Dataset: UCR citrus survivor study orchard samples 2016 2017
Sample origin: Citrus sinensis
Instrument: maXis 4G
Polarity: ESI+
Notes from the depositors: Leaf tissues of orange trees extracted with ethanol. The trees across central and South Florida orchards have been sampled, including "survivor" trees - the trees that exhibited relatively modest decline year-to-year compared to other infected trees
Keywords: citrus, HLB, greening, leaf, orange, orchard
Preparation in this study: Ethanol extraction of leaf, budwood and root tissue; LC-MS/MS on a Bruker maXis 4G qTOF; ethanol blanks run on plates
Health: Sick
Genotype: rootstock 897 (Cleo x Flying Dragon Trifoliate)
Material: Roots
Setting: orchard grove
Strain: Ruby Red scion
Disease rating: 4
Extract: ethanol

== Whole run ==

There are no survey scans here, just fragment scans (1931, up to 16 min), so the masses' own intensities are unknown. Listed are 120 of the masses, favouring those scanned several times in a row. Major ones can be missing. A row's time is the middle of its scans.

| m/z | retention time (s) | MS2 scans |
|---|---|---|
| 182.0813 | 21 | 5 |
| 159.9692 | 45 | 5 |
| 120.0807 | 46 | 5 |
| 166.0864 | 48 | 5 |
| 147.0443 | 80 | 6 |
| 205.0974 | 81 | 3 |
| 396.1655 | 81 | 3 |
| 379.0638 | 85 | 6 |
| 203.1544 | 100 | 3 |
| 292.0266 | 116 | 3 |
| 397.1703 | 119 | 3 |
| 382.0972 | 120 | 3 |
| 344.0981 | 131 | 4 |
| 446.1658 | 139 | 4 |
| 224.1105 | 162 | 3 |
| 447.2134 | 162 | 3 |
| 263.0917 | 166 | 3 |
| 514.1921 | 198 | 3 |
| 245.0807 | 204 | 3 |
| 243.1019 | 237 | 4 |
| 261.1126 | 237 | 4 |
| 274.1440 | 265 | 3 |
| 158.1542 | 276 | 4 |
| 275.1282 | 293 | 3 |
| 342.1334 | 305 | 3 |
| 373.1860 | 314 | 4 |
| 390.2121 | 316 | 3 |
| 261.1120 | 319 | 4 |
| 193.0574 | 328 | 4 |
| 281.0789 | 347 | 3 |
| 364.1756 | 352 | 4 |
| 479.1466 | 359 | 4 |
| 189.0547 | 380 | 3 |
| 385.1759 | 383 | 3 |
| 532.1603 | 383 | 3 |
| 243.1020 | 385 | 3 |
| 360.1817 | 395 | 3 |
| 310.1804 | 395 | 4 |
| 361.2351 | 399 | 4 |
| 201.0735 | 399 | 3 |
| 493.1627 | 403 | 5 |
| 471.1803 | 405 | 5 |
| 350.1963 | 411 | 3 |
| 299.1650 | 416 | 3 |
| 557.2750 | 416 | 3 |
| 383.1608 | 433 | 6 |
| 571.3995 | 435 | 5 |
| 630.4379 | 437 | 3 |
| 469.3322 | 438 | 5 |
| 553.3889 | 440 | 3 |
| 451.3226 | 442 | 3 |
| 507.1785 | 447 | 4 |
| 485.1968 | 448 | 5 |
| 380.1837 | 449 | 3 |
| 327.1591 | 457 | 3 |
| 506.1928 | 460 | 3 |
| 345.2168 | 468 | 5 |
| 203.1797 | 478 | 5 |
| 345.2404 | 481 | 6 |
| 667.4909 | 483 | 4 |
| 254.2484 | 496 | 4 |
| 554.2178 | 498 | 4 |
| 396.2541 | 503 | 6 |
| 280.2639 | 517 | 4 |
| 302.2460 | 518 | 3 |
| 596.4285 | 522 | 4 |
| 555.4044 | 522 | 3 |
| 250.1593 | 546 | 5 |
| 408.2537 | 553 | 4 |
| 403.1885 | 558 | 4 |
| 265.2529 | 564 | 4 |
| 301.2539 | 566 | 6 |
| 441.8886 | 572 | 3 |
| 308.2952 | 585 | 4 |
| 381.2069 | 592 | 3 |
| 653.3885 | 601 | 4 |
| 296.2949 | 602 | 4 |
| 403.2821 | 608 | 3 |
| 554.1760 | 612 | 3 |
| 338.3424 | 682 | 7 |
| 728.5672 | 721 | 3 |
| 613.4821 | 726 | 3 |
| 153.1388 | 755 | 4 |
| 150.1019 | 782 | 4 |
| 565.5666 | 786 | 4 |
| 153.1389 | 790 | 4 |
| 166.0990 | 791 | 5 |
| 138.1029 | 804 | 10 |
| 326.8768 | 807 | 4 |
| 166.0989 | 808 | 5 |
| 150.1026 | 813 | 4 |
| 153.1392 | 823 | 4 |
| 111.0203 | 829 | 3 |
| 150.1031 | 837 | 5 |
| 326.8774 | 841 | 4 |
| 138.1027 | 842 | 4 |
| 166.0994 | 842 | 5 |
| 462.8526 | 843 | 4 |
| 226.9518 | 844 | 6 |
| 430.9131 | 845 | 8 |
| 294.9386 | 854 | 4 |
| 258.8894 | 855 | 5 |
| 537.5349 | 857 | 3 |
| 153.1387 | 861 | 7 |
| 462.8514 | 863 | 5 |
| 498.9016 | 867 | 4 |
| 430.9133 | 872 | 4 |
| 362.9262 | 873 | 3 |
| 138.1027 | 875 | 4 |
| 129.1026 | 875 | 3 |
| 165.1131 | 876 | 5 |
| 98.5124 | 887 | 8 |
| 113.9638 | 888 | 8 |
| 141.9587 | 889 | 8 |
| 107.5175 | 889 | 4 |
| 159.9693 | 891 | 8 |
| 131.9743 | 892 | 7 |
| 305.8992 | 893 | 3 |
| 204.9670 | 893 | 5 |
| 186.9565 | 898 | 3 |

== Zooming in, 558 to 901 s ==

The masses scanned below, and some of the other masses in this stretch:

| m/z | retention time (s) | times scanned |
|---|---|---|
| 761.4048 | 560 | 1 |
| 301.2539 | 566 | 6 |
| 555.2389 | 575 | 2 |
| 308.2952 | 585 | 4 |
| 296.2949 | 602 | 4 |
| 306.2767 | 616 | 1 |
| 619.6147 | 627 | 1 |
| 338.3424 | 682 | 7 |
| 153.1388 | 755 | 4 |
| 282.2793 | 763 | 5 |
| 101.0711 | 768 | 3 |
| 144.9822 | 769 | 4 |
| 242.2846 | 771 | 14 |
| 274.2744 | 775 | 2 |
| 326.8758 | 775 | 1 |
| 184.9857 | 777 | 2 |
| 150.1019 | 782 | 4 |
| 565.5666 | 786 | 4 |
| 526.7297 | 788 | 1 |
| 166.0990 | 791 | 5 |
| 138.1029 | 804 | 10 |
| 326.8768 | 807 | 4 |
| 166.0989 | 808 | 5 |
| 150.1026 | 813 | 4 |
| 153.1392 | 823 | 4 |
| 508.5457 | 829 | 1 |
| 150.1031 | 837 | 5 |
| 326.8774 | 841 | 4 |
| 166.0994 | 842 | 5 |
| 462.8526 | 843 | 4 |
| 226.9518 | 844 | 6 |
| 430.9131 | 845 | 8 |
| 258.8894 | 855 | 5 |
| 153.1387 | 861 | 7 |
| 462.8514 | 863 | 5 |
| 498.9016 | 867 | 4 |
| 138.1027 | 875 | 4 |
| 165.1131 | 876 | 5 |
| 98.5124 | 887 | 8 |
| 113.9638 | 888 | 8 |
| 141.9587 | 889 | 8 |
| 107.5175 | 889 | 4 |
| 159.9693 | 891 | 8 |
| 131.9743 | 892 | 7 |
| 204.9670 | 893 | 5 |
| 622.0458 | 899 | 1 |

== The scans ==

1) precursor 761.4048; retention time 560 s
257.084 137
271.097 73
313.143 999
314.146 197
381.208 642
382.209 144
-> Ion formula probably C48H57O8+. This ion alone may not settle the call.
Fragment ions: 271.097 = C16H15O4+; 313.143 = C19H21O4+; 381.208 = C24H29O4+

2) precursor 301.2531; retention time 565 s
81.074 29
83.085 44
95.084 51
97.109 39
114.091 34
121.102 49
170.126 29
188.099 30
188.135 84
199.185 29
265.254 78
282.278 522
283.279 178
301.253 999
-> Ion formula probably C21H33O+. The call may need more than this one scan.

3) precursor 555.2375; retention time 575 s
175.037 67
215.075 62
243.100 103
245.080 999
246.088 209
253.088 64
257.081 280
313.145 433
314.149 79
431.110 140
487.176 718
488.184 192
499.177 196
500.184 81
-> C34H35O7+; most likely C34H34O7 as [M+H]+. No structure assigned.
Fragment ions: 245.080 = C14H13O4+; 246.088 = C14H14O4+•; 257.081 = C15H13O4+; 313.145 = C19H21O4+; 487.176 = C29H27O7+ (loss of C5H8); 488.184 = C29H28O7+•; 499.177 = C30H27O7+ (loss of C4H8)

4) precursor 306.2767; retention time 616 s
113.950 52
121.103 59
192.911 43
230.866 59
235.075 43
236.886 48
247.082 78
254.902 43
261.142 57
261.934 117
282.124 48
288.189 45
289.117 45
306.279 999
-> Ion formula probably C18H37NNaO+. This ion alone may not settle the call.

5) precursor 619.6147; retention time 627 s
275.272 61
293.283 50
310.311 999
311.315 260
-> Ion formula probably C40H79N2O2+. This ion alone may not settle the call.
Fragment ions: 293.283 = C20H37O+; 310.311 = C20H40NO+

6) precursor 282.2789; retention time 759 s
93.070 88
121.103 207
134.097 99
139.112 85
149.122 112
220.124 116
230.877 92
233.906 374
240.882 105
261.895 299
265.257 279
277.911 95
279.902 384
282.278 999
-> Composition C18H36NO+; not identified further. This scan alone may not settle the call. Some main peaks are unassigned, so the spectrum may be mixed.

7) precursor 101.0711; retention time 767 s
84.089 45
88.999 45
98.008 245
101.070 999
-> Ion formula probably C4H9N2O+. This scan alone may not settle the call.

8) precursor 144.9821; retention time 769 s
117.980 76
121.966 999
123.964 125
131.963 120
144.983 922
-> Reads as inorganic or metal-containing ion.

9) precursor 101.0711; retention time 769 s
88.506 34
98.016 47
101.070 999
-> Ion formula probably C4H9N2O+. This scan alone may not settle the call.

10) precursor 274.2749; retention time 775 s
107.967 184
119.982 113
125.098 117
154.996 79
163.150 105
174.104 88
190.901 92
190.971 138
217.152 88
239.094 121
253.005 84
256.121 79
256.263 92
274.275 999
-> Ion formula probably C16H36NO2+. This scan alone may not settle the call.

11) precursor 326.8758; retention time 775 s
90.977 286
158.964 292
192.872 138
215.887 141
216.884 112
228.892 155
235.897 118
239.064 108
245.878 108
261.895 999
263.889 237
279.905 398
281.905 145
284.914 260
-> Reads as inorganic or metal-containing ion.

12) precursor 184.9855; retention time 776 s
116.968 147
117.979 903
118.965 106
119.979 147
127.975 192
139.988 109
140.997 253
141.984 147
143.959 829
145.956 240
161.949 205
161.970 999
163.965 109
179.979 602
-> Reads as inorganic or metal-containing ion.

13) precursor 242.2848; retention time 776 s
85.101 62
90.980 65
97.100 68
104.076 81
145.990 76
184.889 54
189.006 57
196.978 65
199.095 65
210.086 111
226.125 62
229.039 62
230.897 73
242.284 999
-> Ion formula probably C16H36N+. This scan alone may not settle the call.

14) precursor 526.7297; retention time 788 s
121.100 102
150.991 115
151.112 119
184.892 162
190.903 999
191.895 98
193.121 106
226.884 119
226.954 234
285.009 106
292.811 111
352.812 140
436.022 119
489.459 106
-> Reads as inorganic or metal-containing ion.

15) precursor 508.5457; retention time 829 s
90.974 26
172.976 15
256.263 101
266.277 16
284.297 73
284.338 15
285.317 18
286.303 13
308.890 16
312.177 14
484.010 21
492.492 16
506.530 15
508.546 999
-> Ion formula probably C34H70NO+.

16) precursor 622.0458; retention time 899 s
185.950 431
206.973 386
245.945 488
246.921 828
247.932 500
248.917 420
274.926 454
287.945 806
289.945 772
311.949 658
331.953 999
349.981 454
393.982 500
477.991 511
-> Reads as inorganic or metal-containing ion.

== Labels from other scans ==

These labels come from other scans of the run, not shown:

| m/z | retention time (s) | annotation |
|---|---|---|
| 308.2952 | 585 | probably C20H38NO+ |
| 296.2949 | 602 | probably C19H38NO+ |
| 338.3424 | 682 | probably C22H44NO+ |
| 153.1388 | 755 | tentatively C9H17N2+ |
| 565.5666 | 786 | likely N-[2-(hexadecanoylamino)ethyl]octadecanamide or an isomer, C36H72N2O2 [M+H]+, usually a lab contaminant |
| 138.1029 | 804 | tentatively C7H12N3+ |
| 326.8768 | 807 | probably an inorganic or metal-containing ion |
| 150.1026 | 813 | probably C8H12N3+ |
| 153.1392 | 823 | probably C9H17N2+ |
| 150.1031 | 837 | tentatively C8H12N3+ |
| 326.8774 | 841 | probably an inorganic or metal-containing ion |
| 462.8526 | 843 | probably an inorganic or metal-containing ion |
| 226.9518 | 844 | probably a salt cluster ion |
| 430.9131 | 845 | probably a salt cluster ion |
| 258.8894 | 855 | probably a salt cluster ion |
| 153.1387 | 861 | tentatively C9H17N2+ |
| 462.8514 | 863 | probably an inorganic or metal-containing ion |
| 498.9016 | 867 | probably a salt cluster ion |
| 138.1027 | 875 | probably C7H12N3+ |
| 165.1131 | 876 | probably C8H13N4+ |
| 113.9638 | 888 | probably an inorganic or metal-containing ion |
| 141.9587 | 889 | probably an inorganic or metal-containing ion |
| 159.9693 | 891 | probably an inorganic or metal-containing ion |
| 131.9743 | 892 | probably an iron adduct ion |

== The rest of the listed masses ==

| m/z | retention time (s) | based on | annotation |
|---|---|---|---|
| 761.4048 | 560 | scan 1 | tentatively C48H57O8+ |
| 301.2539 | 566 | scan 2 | tentatively C21H33O+ |
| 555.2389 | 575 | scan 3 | probably C34H34O7 [M+H]+ |
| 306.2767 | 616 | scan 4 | tentatively C18H37NNaO+ |
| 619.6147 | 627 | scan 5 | tentatively C40H79N2O2+ |
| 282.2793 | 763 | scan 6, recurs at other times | probably C18H36NO+ (the spectrum may be mixed) (perhaps background, or a peak's tail) |
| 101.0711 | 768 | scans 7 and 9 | tentatively C4H9N2O+ |
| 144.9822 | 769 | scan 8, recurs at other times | probably an inorganic or metal-containing ion (perhaps background, or a peak's tail) |
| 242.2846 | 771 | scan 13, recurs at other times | tentatively C16H36N+ (perhaps background, or a peak's tail) |
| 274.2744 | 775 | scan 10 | tentatively C16H36NO2+ |
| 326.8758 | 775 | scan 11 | probably an inorganic or metal-containing ion |
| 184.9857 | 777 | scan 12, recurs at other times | probably an inorganic or metal-containing ion (perhaps background, or a peak's tail) |
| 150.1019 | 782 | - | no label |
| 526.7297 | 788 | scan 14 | probably an inorganic or metal-containing ion |
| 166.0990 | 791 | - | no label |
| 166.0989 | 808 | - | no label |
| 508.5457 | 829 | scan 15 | tentatively C34H70NO+ |
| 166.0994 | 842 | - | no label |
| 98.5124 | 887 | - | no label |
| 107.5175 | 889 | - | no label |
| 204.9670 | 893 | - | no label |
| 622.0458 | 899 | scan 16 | probably an inorganic or metal-containing ion |